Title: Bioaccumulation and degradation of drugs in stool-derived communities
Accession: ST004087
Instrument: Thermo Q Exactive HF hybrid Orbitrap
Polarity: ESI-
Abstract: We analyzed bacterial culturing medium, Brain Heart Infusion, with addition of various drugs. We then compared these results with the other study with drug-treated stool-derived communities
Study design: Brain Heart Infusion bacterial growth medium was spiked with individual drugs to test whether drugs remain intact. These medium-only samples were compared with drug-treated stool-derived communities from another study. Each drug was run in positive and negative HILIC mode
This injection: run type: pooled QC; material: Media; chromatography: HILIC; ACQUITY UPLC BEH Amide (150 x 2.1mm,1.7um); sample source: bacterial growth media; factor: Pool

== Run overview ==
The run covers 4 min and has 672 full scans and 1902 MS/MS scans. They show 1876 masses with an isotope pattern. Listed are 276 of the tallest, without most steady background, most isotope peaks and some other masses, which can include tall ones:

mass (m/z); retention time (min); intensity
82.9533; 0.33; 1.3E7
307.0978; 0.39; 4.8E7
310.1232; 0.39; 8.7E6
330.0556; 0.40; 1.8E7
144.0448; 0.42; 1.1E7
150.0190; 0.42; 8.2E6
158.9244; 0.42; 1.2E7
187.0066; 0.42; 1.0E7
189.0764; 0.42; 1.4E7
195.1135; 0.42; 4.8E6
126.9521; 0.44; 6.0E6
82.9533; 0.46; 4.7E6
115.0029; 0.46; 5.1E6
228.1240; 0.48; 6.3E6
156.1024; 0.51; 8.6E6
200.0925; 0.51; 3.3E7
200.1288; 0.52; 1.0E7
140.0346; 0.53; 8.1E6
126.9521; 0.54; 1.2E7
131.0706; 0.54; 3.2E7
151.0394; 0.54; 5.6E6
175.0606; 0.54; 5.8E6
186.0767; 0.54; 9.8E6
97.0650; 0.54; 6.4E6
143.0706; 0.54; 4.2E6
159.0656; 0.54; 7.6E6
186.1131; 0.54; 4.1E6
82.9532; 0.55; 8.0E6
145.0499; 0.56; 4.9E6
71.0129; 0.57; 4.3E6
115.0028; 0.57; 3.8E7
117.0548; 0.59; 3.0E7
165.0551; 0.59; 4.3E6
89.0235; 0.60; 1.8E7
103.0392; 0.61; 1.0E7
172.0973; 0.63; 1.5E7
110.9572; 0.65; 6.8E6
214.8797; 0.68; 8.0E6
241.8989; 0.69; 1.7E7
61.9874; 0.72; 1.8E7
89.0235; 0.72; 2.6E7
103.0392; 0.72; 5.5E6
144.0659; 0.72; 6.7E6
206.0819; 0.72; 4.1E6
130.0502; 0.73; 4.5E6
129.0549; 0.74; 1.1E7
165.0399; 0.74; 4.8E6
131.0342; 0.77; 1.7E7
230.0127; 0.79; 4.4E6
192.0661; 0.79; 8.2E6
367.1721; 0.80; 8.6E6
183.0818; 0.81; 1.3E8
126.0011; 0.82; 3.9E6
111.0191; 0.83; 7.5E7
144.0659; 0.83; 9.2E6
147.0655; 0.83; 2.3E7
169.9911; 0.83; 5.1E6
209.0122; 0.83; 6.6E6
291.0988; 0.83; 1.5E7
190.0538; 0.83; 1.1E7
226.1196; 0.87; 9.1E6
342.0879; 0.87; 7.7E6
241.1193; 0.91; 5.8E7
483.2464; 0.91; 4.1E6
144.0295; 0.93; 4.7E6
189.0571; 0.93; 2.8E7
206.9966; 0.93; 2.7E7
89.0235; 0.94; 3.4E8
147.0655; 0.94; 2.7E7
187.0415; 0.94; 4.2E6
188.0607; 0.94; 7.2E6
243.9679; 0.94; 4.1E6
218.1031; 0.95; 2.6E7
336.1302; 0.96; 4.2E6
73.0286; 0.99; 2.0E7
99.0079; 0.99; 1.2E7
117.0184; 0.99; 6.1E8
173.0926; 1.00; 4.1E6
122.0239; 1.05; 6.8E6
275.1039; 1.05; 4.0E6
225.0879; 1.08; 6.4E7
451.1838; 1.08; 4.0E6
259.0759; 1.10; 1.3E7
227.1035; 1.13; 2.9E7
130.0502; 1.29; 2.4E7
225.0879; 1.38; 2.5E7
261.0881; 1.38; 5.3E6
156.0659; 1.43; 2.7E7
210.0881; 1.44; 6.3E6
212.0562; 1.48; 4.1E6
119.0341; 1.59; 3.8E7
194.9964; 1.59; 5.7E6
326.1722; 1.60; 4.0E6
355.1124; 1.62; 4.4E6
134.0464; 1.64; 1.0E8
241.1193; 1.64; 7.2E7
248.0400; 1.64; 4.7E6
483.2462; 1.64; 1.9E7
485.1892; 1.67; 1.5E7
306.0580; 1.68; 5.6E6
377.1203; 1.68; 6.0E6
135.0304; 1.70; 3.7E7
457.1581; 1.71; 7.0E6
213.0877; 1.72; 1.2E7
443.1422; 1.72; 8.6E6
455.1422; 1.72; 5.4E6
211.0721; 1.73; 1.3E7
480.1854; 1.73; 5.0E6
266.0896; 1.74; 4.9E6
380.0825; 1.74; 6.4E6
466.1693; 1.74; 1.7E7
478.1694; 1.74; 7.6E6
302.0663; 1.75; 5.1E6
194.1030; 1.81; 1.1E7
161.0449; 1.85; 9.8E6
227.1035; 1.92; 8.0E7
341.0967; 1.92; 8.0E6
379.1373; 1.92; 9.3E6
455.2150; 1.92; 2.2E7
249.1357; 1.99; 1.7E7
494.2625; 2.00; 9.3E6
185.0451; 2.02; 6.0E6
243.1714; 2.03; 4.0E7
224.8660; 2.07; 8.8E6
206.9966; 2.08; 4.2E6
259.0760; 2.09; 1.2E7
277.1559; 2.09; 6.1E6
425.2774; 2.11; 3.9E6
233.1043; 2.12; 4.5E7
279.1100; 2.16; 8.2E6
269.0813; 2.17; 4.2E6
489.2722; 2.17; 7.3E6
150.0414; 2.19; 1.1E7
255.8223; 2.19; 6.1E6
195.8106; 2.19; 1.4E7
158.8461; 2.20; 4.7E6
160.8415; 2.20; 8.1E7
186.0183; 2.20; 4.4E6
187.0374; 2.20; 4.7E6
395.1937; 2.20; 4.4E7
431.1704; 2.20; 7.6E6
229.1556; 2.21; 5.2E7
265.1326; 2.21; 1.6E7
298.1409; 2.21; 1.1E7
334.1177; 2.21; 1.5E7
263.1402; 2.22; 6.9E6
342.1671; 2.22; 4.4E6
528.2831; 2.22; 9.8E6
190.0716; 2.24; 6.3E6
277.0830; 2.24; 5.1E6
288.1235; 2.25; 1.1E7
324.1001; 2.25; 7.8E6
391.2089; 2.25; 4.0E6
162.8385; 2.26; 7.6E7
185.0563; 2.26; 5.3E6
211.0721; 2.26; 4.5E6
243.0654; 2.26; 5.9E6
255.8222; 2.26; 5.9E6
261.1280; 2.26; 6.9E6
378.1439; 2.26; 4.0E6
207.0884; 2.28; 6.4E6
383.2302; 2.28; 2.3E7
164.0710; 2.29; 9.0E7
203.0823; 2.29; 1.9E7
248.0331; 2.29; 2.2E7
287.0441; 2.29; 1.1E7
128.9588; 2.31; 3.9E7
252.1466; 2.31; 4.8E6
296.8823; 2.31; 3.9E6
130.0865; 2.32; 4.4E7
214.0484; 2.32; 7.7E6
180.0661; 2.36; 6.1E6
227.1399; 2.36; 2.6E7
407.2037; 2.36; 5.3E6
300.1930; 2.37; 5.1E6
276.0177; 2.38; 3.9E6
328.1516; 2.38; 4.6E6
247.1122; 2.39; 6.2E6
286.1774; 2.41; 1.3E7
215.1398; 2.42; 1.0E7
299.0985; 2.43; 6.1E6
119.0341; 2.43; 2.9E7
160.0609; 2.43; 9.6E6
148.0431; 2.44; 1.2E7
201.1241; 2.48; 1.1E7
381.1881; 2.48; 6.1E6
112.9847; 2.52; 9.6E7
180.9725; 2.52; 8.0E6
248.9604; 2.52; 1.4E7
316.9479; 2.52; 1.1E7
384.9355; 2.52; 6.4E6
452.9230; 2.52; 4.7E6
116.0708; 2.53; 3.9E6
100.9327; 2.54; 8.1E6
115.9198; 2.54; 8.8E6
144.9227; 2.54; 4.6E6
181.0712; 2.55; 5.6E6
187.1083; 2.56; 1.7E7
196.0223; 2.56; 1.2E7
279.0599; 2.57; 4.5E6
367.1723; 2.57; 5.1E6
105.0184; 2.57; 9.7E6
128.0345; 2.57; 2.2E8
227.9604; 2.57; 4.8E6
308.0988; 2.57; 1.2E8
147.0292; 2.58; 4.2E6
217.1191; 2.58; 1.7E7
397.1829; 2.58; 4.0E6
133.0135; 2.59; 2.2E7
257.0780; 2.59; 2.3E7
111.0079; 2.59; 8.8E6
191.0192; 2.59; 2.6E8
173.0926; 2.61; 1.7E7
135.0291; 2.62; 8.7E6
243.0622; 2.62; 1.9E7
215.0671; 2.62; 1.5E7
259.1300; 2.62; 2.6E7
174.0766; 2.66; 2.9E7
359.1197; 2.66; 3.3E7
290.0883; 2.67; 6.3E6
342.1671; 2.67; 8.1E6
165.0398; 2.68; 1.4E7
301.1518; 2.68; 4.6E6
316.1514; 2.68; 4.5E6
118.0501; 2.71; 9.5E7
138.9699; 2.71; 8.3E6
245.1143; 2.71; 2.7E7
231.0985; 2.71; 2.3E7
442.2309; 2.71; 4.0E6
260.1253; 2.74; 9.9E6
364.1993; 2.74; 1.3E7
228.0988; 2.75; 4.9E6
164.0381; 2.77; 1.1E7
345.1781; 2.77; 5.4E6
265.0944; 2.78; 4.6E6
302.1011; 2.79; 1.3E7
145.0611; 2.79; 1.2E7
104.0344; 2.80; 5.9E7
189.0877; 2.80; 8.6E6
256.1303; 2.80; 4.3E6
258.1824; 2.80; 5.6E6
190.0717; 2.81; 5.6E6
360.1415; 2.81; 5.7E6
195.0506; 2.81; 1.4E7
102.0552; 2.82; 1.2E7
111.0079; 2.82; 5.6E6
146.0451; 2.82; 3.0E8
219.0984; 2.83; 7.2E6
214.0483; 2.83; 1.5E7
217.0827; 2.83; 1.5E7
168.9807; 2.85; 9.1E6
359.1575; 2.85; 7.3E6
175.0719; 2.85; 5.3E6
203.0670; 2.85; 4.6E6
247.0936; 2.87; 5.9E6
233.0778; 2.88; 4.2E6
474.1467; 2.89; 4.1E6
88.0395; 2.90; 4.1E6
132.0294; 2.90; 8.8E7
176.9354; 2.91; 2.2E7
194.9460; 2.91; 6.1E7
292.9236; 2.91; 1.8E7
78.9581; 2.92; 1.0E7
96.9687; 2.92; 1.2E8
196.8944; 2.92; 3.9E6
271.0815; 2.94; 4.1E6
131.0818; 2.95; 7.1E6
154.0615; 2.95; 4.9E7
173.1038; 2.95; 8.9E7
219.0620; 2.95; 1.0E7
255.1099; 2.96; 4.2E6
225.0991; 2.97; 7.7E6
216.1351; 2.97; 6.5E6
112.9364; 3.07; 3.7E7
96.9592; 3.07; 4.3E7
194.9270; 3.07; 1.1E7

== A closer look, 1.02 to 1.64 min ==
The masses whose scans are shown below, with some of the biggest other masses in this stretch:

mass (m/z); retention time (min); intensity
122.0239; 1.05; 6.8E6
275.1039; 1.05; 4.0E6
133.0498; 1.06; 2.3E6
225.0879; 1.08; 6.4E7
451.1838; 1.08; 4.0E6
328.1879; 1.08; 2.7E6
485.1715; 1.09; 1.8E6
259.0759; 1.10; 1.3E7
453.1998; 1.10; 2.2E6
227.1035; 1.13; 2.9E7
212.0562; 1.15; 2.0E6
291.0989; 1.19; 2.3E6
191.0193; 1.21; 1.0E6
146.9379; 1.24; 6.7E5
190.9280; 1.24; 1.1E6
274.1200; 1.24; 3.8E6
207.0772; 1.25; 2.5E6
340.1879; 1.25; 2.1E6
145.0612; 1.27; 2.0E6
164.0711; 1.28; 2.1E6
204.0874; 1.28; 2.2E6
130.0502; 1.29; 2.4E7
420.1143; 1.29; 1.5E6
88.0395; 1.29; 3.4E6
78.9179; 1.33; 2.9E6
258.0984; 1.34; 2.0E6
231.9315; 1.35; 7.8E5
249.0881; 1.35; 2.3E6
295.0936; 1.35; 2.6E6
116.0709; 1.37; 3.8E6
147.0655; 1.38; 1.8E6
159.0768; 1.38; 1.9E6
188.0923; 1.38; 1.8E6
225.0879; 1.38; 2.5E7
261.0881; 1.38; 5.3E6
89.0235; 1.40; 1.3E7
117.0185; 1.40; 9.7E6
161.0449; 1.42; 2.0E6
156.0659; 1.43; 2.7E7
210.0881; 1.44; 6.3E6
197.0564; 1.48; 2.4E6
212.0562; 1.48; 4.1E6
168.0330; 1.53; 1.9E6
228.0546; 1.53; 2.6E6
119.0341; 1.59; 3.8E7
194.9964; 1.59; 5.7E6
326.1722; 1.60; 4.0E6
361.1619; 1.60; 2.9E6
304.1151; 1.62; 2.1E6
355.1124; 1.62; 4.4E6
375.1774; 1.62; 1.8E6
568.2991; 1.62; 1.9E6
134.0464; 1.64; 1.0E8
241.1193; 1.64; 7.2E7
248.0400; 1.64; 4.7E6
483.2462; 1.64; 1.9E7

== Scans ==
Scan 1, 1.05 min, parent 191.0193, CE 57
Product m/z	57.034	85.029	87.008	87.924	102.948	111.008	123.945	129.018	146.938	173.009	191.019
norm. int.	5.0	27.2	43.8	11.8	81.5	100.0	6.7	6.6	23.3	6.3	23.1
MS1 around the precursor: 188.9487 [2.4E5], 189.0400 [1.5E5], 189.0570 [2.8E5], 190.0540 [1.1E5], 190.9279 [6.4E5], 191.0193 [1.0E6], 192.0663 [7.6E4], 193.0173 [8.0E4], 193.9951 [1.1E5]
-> C6H8O7, seen as [M-H]-. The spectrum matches Citric acid, O=C(O)CC(O)(CC(=O)O)C(=O)O (MSI level 2). Compound class: Organic acids and derivatives / Carboxylic acids and derivatives.
Peak formulas, by exact mass:
57.034 C3H5O-
85.029 C4H5O2-
87.008 C3H3O3-
111.008 C5H3O3- (CH4O4 lost)
129.018 C5H5O4- (CH2O3 lost)
173.009 C6H5O6- (H2O lost)
191.019 C6H7O7- (precursor)

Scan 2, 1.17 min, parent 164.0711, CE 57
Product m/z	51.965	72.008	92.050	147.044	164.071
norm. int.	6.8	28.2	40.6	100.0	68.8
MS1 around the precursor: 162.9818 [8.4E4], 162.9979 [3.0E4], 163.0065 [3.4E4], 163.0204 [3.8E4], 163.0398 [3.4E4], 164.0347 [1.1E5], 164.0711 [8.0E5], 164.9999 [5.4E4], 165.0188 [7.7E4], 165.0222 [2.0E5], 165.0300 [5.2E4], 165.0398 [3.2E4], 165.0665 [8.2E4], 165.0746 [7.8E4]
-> Composition C9H10NO2-; not identified further.
Peak formulas, by exact mass:
72.008 C2H2NO2- (C7H8 lost)
92.050 C6H6N- (C3H4O2 lost)
147.044 C9H7O2- (NH3 lost)
164.071 C9H10NO2- (precursor)

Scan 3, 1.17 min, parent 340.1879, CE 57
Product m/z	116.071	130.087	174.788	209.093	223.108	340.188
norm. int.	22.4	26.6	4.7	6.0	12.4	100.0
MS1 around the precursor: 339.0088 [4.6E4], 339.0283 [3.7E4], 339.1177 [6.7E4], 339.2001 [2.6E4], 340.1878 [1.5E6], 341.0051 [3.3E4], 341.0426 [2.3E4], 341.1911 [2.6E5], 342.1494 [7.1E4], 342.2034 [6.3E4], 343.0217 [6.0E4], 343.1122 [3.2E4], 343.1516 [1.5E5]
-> Composition C16H26N3O5-; not identified further.
Peak formulas, by exact mass:
116.071 C5H10NO2-
130.087 C6H12NO2-
209.093 C10H13N2O3-
223.108 C11H15N2O3-
340.188 C16H26N3O5- (precursor)

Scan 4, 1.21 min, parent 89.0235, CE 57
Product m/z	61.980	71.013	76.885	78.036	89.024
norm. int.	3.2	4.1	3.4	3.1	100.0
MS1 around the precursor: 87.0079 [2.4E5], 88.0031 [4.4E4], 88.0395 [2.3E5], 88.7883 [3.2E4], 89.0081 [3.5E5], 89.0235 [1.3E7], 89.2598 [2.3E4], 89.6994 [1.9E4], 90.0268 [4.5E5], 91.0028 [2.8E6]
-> Composition C3H5O3-; not identified further. A better scan would help confirm this.

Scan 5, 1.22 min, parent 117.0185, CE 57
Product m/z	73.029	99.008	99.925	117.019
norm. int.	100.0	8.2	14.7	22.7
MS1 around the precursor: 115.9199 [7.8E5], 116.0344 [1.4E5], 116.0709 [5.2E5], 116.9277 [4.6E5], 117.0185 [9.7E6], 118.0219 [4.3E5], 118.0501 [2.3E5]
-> [M-H]- of C4H6O4, probably Succinic acid, O=C(O)CCC(=O)O.
Peak formulas, by exact mass:
73.029 C3H5O2- (CO2 lost)
99.008 C4H3O3- (H2O lost)
117.019 C4H5O4- (precursor)
Chance of each structure for C4H6O4 [M-H]-:
Succinic acid, O=C(O)CCC(=O)O 0.75
something else 0.25

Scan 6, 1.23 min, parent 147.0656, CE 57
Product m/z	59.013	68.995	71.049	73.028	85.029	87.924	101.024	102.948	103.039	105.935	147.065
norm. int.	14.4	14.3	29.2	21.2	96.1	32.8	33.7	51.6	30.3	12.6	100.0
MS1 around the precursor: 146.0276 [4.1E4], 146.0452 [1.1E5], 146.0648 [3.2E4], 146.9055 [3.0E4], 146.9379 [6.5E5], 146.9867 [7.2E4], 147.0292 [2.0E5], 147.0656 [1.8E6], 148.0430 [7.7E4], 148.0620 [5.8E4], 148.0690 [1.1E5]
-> Tentative composition C6H11O4-.
Peak formulas, by exact mass:
59.013 C2H3O2- (C4H8O2 lost)
71.049 C4H7O- (C2H4O3 lost)
73.028 C3H5O2- (C3H6O2 lost)
85.029 C4H5O2- (C2H6O2 lost)
101.024 C4H5O3- (C2H6O lost)
103.039 C4H7O3- (C2H4O lost)
147.065 C6H11O4- (precursor)

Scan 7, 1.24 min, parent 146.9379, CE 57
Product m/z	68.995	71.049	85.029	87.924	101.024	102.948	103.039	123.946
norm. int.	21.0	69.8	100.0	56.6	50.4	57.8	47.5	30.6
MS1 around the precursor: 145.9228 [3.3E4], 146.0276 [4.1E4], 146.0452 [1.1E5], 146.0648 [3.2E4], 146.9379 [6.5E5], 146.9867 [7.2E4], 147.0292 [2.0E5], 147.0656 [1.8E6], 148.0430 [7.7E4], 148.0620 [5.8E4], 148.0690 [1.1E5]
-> Likely iron adduct ion: FeC2H3O4-. A better scan would help confirm this. The spectrum may be mixed.

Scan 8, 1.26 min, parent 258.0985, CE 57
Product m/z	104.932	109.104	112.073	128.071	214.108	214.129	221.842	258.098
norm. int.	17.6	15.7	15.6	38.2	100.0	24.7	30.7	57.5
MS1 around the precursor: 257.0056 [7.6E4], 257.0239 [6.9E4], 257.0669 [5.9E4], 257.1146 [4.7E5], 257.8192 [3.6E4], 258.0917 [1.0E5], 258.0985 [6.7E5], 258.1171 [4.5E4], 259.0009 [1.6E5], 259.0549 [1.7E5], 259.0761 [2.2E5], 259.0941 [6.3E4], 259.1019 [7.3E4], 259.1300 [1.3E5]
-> Tentative composition C11H16NO6-. A better scan would help confirm this.
Peak formulas, by exact mass:
128.071 C6H10NO2-
214.108 C10H16NO4- (CO2 lost)
258.098 C11H16NO6- (precursor)

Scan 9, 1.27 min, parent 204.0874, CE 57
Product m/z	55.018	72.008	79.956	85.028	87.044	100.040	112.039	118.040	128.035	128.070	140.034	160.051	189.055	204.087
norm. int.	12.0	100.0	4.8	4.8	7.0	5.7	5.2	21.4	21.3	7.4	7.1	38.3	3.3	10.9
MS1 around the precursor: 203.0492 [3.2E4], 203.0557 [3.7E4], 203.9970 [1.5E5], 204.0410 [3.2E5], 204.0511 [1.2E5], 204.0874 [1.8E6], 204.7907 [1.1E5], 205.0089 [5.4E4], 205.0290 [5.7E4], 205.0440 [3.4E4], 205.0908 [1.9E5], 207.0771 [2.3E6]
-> Composition C8H14NO5-; not identified further. Likely class: Carboxylic acids and derivatives.
Peak formulas, by exact mass:
55.018 C3H3O-
72.008 C2H2NO2-
85.028 C4H5O2-
87.044 C4H7O2-
100.040 C4H6NO2-
112.039 C5H6NO2- (C3H8O3 lost)
128.035 C5H6NO3- (C3H8O2 lost)
128.070 C6H10NO2- (C2H4O3 lost)
140.034 C6H6NO3-
204.087 C8H14NO5- (precursor)

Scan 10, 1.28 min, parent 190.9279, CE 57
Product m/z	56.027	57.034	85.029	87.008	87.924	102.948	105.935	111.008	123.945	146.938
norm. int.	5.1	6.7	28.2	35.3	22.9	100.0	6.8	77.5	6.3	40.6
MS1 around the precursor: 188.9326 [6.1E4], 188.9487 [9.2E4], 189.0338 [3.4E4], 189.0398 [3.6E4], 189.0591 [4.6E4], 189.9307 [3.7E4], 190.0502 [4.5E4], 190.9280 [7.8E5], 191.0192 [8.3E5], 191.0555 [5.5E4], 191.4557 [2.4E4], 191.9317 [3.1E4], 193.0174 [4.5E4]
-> Likely inorganic or metal-containing ion. The spectrum may be mixed.

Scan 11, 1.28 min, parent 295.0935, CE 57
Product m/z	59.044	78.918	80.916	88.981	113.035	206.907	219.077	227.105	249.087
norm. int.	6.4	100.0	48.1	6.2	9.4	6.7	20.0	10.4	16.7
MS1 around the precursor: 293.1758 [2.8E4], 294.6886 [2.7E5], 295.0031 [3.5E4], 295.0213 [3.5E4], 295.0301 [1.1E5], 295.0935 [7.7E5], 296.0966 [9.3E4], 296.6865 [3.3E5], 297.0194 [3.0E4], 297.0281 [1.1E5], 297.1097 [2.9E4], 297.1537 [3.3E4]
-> Tentative composition C13H15N2O6-.

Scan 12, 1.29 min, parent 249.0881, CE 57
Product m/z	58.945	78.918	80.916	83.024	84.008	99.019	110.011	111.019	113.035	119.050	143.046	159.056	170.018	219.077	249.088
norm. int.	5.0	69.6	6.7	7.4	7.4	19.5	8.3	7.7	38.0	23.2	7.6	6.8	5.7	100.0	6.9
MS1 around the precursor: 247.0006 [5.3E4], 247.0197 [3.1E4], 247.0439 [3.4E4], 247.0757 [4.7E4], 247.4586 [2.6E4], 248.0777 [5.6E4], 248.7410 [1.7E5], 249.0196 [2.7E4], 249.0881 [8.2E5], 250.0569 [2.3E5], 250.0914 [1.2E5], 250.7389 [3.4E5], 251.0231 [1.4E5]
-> Likely Cyclo-(D-seryl-tyrosyl), O=C1NC(Cc2ccc(O)cc2)C(=O)NC1CO or a close isomer (C12H14N2O4, [M-H]-). Likely class: Carboxylic acids and derivatives.
Peak formulas, by exact mass:
83.024 C3H3N2O-
84.008 C3H2NO2-
99.019 C3H3N2O2-
111.019 C4H3N2O2-
113.035 C4H5N2O2-
119.050 C8H7O-
143.046 C5H7N2O3-
159.056 C9H7N2O- (C3H6O3 lost)
219.077 C11H11N2O3- (CH2O lost)
249.088 C12H13N2O4- (precursor)

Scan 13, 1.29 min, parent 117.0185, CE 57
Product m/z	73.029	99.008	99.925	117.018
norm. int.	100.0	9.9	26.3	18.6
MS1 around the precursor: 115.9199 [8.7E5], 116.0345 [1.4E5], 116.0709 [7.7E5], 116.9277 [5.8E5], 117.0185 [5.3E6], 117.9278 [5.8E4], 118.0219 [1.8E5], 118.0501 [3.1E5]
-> [M-H]- of C4H6O4, probably Succinic acid, O=C(O)CCC(=O)O.
Peak formulas, by exact mass:
73.029 C3H5O2- (CO2 lost)
99.008 C4H3O3- (H2O lost)
117.018 C4H5O4- (precursor)
Chance of each structure for C4H6O4 [M-H]-:
Succinic acid, O=C(O)CCC(=O)O 0.75
something else 0.25

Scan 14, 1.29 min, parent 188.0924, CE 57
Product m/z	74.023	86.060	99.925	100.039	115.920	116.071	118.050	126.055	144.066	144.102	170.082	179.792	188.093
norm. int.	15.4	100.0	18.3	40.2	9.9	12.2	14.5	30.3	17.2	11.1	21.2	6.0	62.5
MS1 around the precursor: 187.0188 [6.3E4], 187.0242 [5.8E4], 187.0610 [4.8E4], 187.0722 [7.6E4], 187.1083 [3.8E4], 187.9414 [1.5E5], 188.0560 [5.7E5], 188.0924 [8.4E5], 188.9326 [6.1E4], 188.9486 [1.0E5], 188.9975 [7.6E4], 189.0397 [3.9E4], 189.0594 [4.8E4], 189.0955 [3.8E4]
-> C8H14NO4-; most likely C8H15NO4 as [M-H]-. No structure assigned.
Peak formulas, by exact mass:
74.023 C2H4NO2-
86.060 C4H8NO-
100.039 C4H6NO2- (C4H8O2 lost)
116.071 C5H10NO2- (C3H4O2 lost)
118.050 C4H8NO3- (C4H6O lost)
126.055 C6H8NO2- (C2H6O2 lost)
144.066 C6H10NO3- (C2H4O lost)
144.102 C7H14NO2- (CO2 lost)
170.082 C8H12NO3- (H2O lost)
188.093 C8H14NO4- (precursor)
Chance of each structure for C8H15NO4 [M-H]-:
2 -(Butylamido)-4-hydroxybutanoic acid, CCCC(=O)NC(CCO)C(=O)O 0.19
4-hydroxy-2-(2-methylpropanoylamino)butanoic acid, CC(C)C(=O)NC(CCO)C(=O)O (in silico) 0.03
something else 0.78

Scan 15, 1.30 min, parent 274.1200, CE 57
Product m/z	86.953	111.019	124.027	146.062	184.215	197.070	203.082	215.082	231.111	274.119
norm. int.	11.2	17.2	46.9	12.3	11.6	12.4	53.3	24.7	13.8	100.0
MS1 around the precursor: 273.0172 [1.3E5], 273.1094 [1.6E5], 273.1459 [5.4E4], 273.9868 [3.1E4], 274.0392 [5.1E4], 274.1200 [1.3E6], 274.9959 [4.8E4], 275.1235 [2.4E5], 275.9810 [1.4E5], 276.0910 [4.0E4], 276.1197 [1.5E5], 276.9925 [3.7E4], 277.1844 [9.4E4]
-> Tentatively Cyclo(S-Phe-S-Gln), NC(=O)CCC1NC(=O)C(Cc2ccccc2)NC1=O or a related isomer (C14H17N3O3, [M-H]-).
Peak formulas, by exact mass:
111.019 C4H3N2O2-
197.070 C12H9N2O- (C2H7NO2 lost)
203.082 C11H11N2O2- (C3H5NO lost)
215.082 C12H11N2O2- (C2H5NO lost)
231.111 C13H15N2O2- (HNCO lost)
274.119 C14H16N3O3- (precursor)

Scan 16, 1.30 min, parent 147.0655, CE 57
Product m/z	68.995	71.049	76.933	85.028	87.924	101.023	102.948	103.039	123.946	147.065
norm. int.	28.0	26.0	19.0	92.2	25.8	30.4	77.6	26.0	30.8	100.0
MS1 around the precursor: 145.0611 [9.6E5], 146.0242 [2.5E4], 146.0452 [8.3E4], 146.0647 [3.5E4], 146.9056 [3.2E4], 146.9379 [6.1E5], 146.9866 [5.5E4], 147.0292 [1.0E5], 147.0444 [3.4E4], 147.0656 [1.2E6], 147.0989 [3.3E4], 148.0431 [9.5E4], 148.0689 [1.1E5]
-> Tentative composition C6H11O4-.

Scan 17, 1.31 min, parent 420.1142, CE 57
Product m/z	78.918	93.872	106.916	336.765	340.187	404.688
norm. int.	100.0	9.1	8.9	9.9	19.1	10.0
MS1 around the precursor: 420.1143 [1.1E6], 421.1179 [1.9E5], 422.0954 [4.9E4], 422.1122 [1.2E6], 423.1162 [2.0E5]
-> Tentative composition C17H23BrN7O-. A better scan would help confirm this.
Peak formulas, by exact mass:
78.918 Br-
340.187 C17H22N7O- (HBr lost)

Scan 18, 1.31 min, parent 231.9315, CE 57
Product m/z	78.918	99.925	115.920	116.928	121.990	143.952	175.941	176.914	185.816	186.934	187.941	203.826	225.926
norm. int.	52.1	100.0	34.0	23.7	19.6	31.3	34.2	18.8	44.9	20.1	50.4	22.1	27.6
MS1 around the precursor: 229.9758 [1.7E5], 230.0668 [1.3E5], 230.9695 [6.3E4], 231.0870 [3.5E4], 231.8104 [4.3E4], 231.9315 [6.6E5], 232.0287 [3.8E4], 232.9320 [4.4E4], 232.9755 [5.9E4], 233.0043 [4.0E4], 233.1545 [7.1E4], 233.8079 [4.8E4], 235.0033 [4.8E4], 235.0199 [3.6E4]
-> Likely inorganic or metal-containing ion. A better scan would help confirm this.

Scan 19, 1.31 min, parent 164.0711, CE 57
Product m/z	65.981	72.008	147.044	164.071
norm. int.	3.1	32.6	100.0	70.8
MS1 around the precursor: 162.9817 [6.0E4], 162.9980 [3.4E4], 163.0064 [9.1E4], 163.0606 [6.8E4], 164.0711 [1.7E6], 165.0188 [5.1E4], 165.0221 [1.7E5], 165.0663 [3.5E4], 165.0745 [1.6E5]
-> Composition C9H10NO2-; not identified further.
Peak formulas, by exact mass:
72.008 C2H2NO2- (C7H8 lost)
147.044 C9H7O2- (NH3 lost)
164.071 C9H10NO2- (precursor)

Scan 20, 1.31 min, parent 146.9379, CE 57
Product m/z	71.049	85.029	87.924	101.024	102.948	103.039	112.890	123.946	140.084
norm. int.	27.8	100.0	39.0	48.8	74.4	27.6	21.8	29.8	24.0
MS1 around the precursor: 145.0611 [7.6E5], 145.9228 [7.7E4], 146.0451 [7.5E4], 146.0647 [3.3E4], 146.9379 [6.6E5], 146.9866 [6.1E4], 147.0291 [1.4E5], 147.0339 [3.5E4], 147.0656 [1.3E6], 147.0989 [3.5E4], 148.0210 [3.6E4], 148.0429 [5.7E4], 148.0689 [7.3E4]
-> Likely iron adduct ion: FeC2H3O4-. A better scan would help confirm this. The spectrum may be mixed.

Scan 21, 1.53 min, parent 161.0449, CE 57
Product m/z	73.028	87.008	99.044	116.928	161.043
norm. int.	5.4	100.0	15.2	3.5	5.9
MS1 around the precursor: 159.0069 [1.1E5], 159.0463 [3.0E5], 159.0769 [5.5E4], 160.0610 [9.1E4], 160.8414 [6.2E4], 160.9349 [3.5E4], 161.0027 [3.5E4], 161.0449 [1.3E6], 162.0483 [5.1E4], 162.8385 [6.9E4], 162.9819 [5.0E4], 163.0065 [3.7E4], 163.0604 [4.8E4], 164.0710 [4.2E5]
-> Composition C6H9O5-; not identified further.
Peak formulas, by exact mass:
73.028 C3H5O2- (C3H4O3 lost)
87.008 C3H3O3- (C3H6O2 lost)
99.044 C5H7O2- (CH2O3 lost)
161.043 C6H9O5- (precursor)

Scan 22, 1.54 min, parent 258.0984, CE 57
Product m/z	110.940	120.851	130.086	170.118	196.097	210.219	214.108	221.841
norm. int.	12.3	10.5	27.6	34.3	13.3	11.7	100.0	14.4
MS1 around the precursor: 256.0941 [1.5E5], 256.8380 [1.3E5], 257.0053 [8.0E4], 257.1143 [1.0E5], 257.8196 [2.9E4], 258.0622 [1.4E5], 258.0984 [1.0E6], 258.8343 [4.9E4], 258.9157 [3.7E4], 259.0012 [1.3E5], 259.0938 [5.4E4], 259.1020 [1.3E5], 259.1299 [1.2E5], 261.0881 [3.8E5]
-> C11H16NO6-; most likely C11H17NO6 as [M-H]-. No structure assigned. Likely class: Carboxylic acids and derivatives.
Peak formulas, by exact mass:
130.086 C6H12NO2-
170.118 C9H16NO2- (C2O4 lost)
196.097 C10H14NO3- (CH2O3 lost)
214.108 C10H16NO4- (CO2 lost)

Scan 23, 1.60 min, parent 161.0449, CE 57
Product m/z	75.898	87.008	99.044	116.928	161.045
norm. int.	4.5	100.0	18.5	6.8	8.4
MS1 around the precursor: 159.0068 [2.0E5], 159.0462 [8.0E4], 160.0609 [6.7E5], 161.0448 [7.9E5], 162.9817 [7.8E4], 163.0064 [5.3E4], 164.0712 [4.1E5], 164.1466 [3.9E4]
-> Composition C6H9O5-; not identified further.
Peak formulas, by exact mass:
87.008 C3H3O3- (C3H6O2 lost)
99.044 C5H7O2- (CH2O3 lost)
161.045 C6H9O5- (precursor)

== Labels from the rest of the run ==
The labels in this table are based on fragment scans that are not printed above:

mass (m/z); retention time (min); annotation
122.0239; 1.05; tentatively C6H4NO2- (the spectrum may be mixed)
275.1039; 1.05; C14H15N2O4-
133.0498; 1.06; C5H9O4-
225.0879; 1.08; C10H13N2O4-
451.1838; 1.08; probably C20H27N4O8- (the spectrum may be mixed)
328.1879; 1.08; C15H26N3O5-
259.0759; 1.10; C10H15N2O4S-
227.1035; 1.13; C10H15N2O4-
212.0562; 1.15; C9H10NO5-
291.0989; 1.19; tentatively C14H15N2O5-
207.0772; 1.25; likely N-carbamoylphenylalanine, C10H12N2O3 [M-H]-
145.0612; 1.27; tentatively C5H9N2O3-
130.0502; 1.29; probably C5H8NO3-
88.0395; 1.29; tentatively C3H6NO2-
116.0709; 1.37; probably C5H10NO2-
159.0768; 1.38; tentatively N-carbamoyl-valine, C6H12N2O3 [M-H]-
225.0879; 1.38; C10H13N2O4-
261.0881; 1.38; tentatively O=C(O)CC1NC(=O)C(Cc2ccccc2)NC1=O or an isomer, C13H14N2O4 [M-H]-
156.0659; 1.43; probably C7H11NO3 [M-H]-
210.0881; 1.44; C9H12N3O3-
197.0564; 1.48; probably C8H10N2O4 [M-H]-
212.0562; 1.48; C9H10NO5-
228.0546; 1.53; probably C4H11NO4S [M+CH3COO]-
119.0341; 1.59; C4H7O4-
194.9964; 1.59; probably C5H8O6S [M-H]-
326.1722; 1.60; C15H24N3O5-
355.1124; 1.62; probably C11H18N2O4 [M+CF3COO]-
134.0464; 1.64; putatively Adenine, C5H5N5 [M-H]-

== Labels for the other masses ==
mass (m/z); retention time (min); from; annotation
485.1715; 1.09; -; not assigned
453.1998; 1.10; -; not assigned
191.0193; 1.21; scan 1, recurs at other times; putatively Citric acid, C6H8O7 [M-H]- (perhaps background, or a peak's tail)
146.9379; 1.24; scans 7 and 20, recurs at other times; probably an iron adduct ion (perhaps background, or a peak's tail)
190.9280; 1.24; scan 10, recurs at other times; probably an inorganic or metal-containing ion (perhaps background, or a peak's tail)
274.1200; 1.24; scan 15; tentatively Cyclo(S-Phe-S-Gln) or an isomer, C14H17N3O3 [M-H]-
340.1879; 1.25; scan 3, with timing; C16H26N3O5-, probably an in-source fragment of the molecule that gives 420.1143 (tentatively C17H23BrN7O-)
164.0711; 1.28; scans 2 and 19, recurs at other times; C9H10NO2- (perhaps background, or a peak's tail)
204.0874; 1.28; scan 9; C8H14NO5-
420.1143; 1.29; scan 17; tentatively C17H23BrN7O-
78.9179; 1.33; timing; probably an in-source fragment of the molecule that gives 420.1143 (tentatively C17H23BrN7O-)
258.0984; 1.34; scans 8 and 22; probably C11H17NO6 [M-H]-
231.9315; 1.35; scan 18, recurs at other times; probably an inorganic or metal-containing ion (perhaps background, or a peak's tail)
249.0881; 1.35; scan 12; likely Cyclo-(D-seryl-tyrosyl) or an isomer, C12H14N2O4 [M-H]-
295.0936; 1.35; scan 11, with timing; probably [M+HCOO]- of the molecule that gives 249.0881 (likely Cyclo-(D-seryl-tyrosyl) or an isomer)
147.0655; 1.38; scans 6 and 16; tentatively C6H11O4-
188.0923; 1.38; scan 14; probably C8H15NO4 [M-H]-
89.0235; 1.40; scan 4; probably C3H5O3-
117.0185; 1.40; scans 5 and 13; likely Succinic acid, C4H6O4 [M-H]-
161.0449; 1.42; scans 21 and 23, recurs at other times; C6H9O5- (perhaps background, or a peak's tail)
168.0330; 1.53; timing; probably [M-H]- of the molecule that gives 228.0546 (C4H11NO4S)
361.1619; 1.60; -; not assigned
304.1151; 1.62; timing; probably [M+NO3]- of the molecule that gives 355.1124 (C11H18N2O4)
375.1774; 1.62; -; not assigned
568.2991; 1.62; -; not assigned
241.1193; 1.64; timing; probably [M-H]- of the molecule that gives 355.1124 (C11H18N2O4)
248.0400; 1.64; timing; probably [M+CF3COO]- of the molecule that gives 134.0464 (putatively Adenine)
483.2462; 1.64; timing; probably [2M-H]- of the molecule that gives 355.1124 (C11H18N2O4)

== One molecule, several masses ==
- At 1.35 min, 2 masses probably come from one molecule, likely Cyclo-(D-seryl-tyrosyl) or an isomer (C12H14N2O4): 249.0881 [M-H]- and 295.0936 [M+HCOO]-.
- At 1.53 min, 2 masses probably come from one molecule, C4H11NO4S: 228.0546 [M+CH3COO]- and 168.0330 [M-H]-.
- At 1.62 min, 4 masses probably come from one molecule, C11H18N2O4: 355.1124 [M+CF3COO]-, 241.1193 [M-H]-, 304.1151 [M+NO3]- and 483.2462 [2M-H]-.
- At 1.64 min, 2 masses probably come from one molecule, putatively Adenine (C5H5N5): 134.0464 [M-H]- and 248.0400 [M+CF3COO]-.